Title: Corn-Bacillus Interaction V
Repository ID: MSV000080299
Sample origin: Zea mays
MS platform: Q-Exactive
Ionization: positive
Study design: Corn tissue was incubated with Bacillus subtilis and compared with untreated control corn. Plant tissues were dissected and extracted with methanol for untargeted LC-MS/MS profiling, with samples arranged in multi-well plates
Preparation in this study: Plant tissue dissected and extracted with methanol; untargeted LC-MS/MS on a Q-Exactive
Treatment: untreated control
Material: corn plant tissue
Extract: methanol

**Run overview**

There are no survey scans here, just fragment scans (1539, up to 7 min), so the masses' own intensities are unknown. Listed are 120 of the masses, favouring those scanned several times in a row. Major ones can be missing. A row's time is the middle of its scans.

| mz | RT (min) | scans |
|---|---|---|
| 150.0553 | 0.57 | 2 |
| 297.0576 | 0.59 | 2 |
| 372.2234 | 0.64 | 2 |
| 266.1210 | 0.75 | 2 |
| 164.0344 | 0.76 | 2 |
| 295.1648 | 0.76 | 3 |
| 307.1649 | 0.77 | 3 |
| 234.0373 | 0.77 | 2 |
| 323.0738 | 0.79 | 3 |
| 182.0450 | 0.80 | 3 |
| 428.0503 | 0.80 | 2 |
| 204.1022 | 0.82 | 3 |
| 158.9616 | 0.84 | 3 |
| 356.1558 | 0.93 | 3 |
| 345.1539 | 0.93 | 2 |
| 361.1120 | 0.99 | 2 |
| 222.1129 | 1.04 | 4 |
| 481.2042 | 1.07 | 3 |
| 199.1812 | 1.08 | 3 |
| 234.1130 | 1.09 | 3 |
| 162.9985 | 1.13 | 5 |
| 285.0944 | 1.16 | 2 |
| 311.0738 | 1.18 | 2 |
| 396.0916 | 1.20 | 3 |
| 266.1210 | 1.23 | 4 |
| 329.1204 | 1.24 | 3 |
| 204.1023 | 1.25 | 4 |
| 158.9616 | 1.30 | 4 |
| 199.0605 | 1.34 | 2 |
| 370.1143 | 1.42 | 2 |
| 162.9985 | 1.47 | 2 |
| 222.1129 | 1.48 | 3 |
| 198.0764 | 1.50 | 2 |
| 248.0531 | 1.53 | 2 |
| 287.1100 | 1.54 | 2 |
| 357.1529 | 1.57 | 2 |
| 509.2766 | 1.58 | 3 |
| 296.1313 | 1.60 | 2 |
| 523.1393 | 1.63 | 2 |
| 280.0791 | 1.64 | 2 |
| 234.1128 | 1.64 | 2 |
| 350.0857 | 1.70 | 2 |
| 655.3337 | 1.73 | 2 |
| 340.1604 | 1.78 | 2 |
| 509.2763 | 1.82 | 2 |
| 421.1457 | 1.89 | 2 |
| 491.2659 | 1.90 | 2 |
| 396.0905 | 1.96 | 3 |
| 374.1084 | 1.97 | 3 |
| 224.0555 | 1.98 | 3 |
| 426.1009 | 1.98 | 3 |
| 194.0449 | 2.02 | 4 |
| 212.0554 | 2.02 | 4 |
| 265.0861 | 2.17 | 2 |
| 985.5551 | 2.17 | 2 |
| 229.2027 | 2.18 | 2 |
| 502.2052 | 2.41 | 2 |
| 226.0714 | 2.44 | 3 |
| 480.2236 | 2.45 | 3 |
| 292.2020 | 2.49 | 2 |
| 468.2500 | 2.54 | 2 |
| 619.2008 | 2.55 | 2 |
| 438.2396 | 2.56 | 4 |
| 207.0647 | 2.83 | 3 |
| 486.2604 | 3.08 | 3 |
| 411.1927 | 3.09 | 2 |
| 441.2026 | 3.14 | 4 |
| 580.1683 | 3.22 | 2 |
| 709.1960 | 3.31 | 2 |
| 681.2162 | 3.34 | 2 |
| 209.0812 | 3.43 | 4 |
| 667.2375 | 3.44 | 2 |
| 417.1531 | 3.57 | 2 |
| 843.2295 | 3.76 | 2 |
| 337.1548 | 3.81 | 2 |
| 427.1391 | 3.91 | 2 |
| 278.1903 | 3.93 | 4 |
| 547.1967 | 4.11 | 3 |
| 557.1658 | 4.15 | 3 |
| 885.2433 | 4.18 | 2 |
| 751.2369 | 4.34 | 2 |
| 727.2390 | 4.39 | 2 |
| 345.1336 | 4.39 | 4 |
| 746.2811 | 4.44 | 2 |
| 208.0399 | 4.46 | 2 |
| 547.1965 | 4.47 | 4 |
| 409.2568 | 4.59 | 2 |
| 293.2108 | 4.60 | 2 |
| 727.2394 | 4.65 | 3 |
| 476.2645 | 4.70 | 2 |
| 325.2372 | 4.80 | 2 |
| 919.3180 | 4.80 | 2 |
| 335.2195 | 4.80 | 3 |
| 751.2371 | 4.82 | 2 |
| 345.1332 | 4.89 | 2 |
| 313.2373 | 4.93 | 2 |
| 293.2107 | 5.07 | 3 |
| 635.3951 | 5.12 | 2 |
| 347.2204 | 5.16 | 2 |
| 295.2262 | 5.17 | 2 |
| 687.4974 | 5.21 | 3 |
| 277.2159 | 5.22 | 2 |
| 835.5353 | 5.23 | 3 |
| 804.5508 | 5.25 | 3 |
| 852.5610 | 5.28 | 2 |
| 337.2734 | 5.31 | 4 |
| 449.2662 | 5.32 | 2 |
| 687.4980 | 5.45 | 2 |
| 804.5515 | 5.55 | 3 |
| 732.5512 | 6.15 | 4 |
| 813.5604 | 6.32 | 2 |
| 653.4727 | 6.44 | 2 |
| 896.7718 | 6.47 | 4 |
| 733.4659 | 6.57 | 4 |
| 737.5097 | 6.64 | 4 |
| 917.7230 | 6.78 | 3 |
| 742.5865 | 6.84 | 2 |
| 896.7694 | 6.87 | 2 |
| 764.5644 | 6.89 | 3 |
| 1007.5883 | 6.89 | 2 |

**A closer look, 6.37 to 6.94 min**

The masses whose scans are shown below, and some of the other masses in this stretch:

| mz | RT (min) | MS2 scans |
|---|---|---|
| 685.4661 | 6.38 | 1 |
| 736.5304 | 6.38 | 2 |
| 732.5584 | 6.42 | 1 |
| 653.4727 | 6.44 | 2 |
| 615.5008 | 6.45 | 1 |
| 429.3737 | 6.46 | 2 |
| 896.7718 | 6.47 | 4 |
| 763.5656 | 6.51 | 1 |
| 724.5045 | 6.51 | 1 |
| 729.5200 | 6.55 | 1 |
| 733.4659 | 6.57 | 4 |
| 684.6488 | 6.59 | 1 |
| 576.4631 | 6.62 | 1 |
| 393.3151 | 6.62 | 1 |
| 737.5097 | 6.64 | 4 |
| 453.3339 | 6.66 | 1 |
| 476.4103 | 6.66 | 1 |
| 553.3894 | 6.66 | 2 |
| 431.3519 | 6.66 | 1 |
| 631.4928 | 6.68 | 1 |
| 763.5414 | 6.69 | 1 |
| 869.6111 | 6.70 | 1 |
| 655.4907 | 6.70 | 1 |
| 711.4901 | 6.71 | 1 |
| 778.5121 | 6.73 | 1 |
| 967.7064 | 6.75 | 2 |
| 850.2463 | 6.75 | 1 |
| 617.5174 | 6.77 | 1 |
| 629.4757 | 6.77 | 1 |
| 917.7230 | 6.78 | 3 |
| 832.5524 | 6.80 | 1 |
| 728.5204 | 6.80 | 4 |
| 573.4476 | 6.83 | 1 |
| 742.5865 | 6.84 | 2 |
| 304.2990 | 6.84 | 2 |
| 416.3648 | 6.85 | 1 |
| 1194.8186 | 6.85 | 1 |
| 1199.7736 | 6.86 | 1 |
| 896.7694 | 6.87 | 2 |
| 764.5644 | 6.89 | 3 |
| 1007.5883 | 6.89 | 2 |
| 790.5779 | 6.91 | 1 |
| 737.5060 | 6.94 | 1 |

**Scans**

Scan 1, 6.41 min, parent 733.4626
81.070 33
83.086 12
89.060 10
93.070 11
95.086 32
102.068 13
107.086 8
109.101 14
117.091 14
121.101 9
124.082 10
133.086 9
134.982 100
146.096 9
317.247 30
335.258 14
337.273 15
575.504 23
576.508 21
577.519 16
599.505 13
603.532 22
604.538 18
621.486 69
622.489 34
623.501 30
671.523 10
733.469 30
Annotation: Low-mass fragments fit 146.096 C10H12N+, 133.086 C6H13O3+, 121.101 C9H13+, 117.091 C6H13O2+, 109.101 C8H13+, 107.086 C8H11+, 95.086 C7H11+, 93.070 C7H9+, 89.060 C4H9O2+, 83.086 C6H11+, 81.070 C6H9+. Formula: undetermined. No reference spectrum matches.

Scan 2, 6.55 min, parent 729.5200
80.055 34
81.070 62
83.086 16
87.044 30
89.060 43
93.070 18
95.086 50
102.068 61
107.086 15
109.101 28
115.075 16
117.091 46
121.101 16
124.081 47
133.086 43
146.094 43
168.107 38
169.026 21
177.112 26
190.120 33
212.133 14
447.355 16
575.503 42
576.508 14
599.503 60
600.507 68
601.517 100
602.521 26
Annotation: Best ion formula, uncertain: C39H74N2O8P+. Another ion of the same compound would help confirm this. (p = 0.72).
Peak assignments:
  81.070 = C6H9+
  83.086 = C6H11+
  87.044 = C4H7O2+
  93.070 = C7H9+
  95.086 = C7H11+
  107.086 = C8H11+
  109.101 = C8H13+
  115.075 = C6H11O2+
  117.091 = C6H13O2+
  121.101 = C9H13+
  169.026 = C4H10O5P+
  575.503 = C37H67O4+ (C2H7N2O4P lost)

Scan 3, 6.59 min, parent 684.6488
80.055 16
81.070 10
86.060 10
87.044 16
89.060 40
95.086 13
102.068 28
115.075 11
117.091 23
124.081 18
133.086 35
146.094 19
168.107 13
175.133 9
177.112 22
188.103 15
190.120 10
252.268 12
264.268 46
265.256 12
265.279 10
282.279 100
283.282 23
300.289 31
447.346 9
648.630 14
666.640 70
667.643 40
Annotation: Ion C42H86NO5+, likely [M+H]+ of C42H85NO5; structure open. (p = 0.96).
Peak assignments:
  81.070 = C6H9+
  86.060 = C4H8NO+
  87.044 = C4H7O2+
  95.086 = C7H11+
  115.075 = C6H11O2+
  117.091 = C6H13O2+
  175.133 = C9H19O3+
  252.268 = C17H34N+
  264.268 = C18H34N+
  282.279 = C18H36NO+
  300.289 = C18H38NO2+
  648.630 = C42H82NO3+ (2 H2O lost)
  666.640 = C42H84NO4+ (H2O lost)

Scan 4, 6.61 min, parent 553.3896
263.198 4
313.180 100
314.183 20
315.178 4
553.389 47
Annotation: Ion C30H58NaO5S+, likely [M+Na]+ of C30H58O5S; structure open. (p = 0.71).
Peak assignments:
  263.198 = C15H28NaO2+
  313.180 = C15H30NaO3S+
  553.389 = C30H58NaO5S+ (precursor)
Candidates for C30H58O5S [M+Na]+, with the chance of each:
  37% Didodecyl 3,3'-sulphinylbispropionate, CCCCCCCCCCCCOC(=O)CC[S+]([O-])CCC(=O)OCCCCCCCCCCCC
  63% something else

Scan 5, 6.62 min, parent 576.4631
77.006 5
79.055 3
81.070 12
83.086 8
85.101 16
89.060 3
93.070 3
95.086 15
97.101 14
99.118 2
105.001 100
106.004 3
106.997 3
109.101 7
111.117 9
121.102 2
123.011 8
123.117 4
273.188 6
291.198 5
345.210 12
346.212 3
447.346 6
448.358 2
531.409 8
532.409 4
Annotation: Ion C32H66NO5S+, likely [M+NH4]+ of C32H62O5S; structure open. (p = 0.80). Likely class: Carboxylic acids and derivatives.
Peak assignments:
  77.006 = C2H5OS+
  81.070 = C6H9+
  83.086 = C6H11+
  85.101 = C6H13+
  95.086 = C7H11+
  97.101 = C7H13+
  105.001 = C3H5O2S+
  109.101 = C8H13+
  111.117 = C8H15+
  123.011 = C3H7O3S+
  123.117 = C9H15+
  273.188 = C15H29O2S+
  291.198 = C15H31O3S+
  531.409 = C30H59O5S+ (C2H7N lost)
Candidates for C32H62O5S [M+NH4]+, with the chance of each:
  19% CCCCCCCCCCCCCCOC(=O)CCS(=O)CCC(=O)OCCCCCCCCCCCC (in silico)
  81% something else

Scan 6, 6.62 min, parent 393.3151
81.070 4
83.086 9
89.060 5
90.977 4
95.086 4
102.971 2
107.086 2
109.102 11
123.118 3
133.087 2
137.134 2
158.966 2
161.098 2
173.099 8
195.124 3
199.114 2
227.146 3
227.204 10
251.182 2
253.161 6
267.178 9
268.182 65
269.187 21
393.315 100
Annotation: Low-mass fragments fit 95.086 C7H11+, 89.060 C4H9O2+, 81.070 C6H9+. Formula: undetermined. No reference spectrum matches.

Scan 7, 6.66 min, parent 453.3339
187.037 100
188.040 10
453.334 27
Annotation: Best ion formula, uncertain: C28H46NaO3+. (p = 0.58).
Peak assignments:
  187.037 = C9H8NaO3+
  453.334 = C28H46NaO3+ (precursor)
Candidates for C28H46O3 [M+Na]+, with the chance of each:
  11% Cc1c(O)cc2c(c1C=O)OC(C)(CCCC(C)CCCC(C)CCCC(C)C)CC2
  10% Cc1cc(O)c(C=O)c2c1OC(C)(CCCC(C)CCCC(C)CCCC(C)C)CC2
  6% CC(=O)c1c(O)ccc2c1OC(C)(CCCC(C)CCCC(C)CCCC(C)C)CC2
  4% CC(=O)c1cc2c(cc1O)OC(C)(CCCC(C)CCCC(C)CCCC(C)C)CC2
  69% something else

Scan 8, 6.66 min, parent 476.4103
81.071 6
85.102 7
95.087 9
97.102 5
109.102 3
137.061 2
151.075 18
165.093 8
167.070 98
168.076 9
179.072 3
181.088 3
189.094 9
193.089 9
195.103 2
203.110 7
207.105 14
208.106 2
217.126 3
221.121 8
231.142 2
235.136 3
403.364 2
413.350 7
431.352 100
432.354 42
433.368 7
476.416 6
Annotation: Best ion formula, uncertain: C30H54NO3+. The call may need more than this one scan. (p = 0.53).
Peak assignments:
  81.071 = C6H9+
  85.102 = C6H13+
  95.087 = C7H11+
  97.102 = C7H13+
  151.075 = C9H11O2+
  167.070 = C9H11O3+
  431.352 = C28H47O3+ (C2H7N lost)
  433.368 = C28H49O3+ (C2H5N lost)

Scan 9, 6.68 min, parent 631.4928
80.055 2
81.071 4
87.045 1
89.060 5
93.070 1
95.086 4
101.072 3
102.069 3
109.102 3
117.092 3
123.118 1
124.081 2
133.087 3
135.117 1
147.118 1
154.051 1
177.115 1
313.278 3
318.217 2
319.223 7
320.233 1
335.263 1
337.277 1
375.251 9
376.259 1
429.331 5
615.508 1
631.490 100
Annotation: Best ion formula, uncertain: C37H68NaO6+. (p = 0.57).
Peak assignments:
  81.071 = C6H9+
  87.045 = C4H7O2+
  93.070 = C7H9+
  95.086 = C7H11+
  135.117 = C10H15+
  319.223 = C18H32NaO3+
  375.251 = C21H36NaO4+
  631.490 = C37H68NaO6+ (precursor)

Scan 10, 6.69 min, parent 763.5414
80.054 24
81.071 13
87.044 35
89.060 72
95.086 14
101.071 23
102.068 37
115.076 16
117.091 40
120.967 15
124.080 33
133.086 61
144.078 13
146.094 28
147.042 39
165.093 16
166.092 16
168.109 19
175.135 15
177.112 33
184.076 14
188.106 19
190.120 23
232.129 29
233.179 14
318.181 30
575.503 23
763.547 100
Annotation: Low-mass fragments fit 101.071 C4H9N2O+, 89.060 C4H9O2+, 87.044 C4H7O2+, 81.071 C6H9+. Formula: undetermined. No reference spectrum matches.

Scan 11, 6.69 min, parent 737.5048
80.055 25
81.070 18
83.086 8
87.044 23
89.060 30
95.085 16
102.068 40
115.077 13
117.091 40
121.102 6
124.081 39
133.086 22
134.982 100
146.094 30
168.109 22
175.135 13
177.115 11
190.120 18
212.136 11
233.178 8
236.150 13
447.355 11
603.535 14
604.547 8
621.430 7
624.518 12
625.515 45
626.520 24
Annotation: Low-mass fragments fit 133.086 C6H13O3+, 121.102 C9H13+, 95.085 C7H11+, 89.060 C4H9O2+, 87.044 C4H7O2+, 83.086 C6H11+, 81.070 C6H9+. Formula: undetermined. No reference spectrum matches.

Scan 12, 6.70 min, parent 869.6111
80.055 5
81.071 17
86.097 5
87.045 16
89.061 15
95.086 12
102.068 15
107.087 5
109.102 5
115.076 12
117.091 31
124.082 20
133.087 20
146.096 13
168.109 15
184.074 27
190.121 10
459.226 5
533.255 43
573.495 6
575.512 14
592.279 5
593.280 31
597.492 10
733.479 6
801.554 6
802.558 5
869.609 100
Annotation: Low-mass fragments fit 146.096 C10H12N+, 117.091 C6H13O2+, 95.086 C7H11+, 87.045 C4H7O2+, 86.097 C5H12N+, 81.071 C6H9+. Formula: undetermined. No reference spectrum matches.

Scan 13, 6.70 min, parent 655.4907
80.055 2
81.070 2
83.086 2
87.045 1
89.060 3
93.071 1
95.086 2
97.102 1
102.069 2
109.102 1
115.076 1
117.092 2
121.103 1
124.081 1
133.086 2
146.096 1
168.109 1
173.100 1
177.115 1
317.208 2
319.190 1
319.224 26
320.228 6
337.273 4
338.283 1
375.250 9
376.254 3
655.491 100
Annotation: Ion C39H68NaO6+, likely [M+Na]+ of C39H68O6; structure open. (p = 0.73).
Peak assignments:
  81.070 = C6H9+
  83.086 = C6H11+
  87.045 = C4H7O2+
  95.086 = C7H11+
  317.208 = C18H30NaO3+
  319.190 = C19H27O4+
  319.224 = C18H32NaO3+
  337.273 = C21H37O3+
  375.250 = C21H36NaO4+
  655.491 = C39H68NaO6+ (precursor)

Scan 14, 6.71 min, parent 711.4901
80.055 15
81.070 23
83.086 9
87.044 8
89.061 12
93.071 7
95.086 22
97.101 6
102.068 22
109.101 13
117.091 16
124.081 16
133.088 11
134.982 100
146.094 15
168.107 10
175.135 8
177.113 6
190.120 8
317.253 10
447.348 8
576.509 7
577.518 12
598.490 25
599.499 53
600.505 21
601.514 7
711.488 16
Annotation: Ion C38H73NaO8P+, likely [M+Na]+ of C38H73O8P; structure open. (p = 0.84). Likely class: Glycerophospholipids.
Peak assignments:
  81.070 = C6H9+
  83.086 = C6H11+
  87.044 = C4H7O2+
  93.071 = C7H9+
  95.086 = C7H11+
  97.101 = C7H13+
  109.101 = C8H13+
  117.091 = C6H13O2+
  134.982 = CH5NaO4P+
  447.348 = C28H47O4+
  599.499 = C37H68NaO4+ (CH5O4P lost)
  601.514 = C37H70NaO4+ (CH3O4P lost)
  711.488 = C38H73NaO8P+ (precursor)
Candidates for C38H73O8P [M+Na]+, with the chance of each:
  20% CCCCCCCCC=CCCCCCCCC(=O)OC(COC(=O)CCCCCCCCCCCCCCC)COP(=O)(O)OC
  7% CCCCCCCCCC=CCCCCCCCC(=O)OC(COC(=O)CCCCCCCCCCCCCC)COP(=O)(O)OC
  73% something else

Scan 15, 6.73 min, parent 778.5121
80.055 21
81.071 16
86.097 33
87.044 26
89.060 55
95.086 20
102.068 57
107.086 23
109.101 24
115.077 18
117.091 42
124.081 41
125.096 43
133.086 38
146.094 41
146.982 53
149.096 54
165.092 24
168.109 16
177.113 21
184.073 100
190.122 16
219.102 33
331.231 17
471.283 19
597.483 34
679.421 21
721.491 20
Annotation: Low-mass fragments fit 165.092 C10H13O2+, 133.086 C6H13O3+, 117.091 C6H13O2+, 109.101 C8H13+, 107.086 C8H11+, 95.086 C7H11+, 89.060 C4H9O2+, 87.044 C4H7O2+, 86.097 C5H12N+, 81.071 C6H9+. Formula: undetermined. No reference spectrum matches.

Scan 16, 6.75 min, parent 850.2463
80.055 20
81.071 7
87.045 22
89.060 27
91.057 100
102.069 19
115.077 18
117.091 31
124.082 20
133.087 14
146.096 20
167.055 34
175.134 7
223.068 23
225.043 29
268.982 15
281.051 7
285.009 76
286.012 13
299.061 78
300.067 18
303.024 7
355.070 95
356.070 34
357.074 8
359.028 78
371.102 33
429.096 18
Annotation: Reads as siloxane background ion. (p = 0.95)

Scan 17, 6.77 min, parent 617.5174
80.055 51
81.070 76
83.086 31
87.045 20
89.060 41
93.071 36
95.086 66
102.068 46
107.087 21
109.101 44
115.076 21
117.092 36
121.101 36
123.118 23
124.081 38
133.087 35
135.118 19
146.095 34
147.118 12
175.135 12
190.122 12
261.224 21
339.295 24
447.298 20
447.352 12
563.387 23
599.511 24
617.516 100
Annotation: Low-mass fragments fit 121.101 C9H13+, 109.101 C8H13+, 95.086 C7H11+, 93.071 C7H9+, 89.060 C4H9O2+, 87.045 C4H7O2+, 83.086 C6H11+, 81.070 C6H9+. Formula: undetermined. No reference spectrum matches.

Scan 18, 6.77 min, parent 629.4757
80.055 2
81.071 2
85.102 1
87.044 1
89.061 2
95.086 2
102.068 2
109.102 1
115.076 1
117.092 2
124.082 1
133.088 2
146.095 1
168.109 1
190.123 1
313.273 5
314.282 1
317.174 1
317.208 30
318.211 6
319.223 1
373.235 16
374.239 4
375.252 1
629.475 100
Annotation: Best ion formula, uncertain: C37H66NaO6+.
Peak assignments:
  81.071 = C6H9+
  95.086 = C7H11+
  313.273 = C19H37O3+
  317.208 = C18H30NaO3+
  373.235 = C21H34NaO4+
  629.475 = C37H66NaO6+ (precursor)

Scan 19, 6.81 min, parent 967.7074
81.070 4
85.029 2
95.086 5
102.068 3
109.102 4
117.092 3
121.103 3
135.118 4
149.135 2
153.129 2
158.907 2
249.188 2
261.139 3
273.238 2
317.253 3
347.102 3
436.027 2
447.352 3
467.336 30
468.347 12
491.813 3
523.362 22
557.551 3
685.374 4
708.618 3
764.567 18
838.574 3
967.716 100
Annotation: Low-mass fragments fit 117.092 C6H13O2+, 95.086 C7H11+, 85.029 C4H5O2+, 81.070 C6H9+. Formula: undetermined. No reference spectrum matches.

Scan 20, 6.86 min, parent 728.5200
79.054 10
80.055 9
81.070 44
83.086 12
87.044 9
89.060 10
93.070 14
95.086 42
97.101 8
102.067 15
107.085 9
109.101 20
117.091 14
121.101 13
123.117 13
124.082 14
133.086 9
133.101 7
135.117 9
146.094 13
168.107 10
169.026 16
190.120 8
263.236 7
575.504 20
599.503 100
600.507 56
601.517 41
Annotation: Best ion formula, uncertain: C40H75NO8P+. (p = 0.79).
Peak assignments:
  79.054 = C6H7+
  81.070 = C6H9+
  83.086 = C6H11+
  87.044 = C4H7O2+
  93.070 = C7H9+
  95.086 = C7H11+
  97.101 = C7H13+
  107.085 = C8H11+
  109.101 = C8H13+
  117.091 = C6H13O2+
  121.101 = C9H13+
  123.117 = C9H15+
  133.101 = C10H13+
  135.117 = C10H15+
  169.026 = C4H10O5P+
  263.236 = C18H31O+
  575.504 = C37H67O4+ (C3H8NO4P lost)
  599.503 = C39H67O4+
  601.517 = C39H69O4+ (CH6NO4P lost)

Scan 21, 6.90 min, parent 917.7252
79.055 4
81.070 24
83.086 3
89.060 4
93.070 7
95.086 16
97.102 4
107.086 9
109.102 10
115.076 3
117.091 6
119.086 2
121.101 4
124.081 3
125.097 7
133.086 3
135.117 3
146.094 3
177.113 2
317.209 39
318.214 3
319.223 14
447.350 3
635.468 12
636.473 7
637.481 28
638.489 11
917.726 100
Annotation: Best ion formula, uncertain: C57H98NaO7+.
Peak assignments:
  79.055 = C6H7+
  81.070 = C6H9+
  83.086 = C6H11+
  93.070 = C7H9+
  95.086 = C7H11+
  97.102 = C7H13+
  107.086 = C8H11+
  109.102 = C8H13+
  115.076 = C6H11O2+
  117.091 = C6H13O2+
  119.086 = C9H11+
  121.101 = C9H13+
  125.097 = C8H13O+
  135.117 = C10H15+
  317.209 = C18H30NaO3+
  917.726 = C57H98NaO7+ (precursor)

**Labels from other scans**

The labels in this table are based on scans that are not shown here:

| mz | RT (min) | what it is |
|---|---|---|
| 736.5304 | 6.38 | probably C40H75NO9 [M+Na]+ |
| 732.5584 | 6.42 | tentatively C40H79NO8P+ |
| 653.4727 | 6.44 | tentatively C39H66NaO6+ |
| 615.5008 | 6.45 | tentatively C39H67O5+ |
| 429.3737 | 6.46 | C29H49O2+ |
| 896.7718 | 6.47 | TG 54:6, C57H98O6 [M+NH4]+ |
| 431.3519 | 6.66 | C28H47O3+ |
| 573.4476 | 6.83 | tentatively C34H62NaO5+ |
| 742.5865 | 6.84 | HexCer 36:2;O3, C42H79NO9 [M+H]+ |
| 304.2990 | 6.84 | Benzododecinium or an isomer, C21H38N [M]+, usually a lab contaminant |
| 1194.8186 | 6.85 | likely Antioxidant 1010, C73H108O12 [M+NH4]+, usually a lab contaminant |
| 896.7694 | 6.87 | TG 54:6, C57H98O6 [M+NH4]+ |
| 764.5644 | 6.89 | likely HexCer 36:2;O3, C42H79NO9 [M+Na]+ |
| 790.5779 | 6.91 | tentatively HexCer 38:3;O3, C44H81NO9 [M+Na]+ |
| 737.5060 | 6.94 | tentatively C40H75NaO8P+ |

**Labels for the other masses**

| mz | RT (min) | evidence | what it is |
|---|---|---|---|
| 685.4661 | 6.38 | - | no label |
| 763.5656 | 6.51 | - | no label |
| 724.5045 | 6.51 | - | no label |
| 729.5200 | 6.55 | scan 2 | tentatively C39H74N2O8P+ |
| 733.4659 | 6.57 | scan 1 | no label |
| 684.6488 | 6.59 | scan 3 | probably C42H85NO5 [M+H]+ |
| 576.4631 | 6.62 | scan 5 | probably C32H62O5S [M+NH4]+ |
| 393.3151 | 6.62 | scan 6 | no label |
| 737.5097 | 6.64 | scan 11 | no label |
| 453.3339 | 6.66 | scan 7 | tentatively C28H46NaO3+ |
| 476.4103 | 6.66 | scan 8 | tentatively C30H54NO3+ |
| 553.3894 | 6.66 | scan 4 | probably C30H58O5S [M+Na]+ |
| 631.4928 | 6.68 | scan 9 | tentatively C37H68NaO6+ |
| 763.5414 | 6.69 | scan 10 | no label |
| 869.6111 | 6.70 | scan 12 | no label |
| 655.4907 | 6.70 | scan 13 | probably C39H68O6 [M+Na]+ |
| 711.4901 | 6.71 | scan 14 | probably C38H73O8P [M+Na]+ |
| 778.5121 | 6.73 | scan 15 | no label |
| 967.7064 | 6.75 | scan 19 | no label |
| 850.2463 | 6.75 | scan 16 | probably a siloxane background ion |
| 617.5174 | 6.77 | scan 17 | no label |
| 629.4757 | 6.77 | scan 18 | tentatively C37H66NaO6+ |
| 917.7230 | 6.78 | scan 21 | tentatively C57H98NaO7+ |
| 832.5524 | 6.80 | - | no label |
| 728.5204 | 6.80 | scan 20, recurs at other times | tentatively C40H75NO8P+ (perhaps background, or a peak's tail) |
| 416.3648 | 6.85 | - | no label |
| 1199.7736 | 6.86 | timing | probably [M+Na]+ of the molecule that gives 1194.8186 (likely Antioxidant 1010), usually a lab contaminant |
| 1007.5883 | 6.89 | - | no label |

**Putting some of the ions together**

- At 6.85 min, 2 masses probably come from one molecule, likely Antioxidant 1010 (C73H108O12), usually a lab contaminant: 1194.8186 [M+NH4]+ and 1199.7736 [M+Na]+.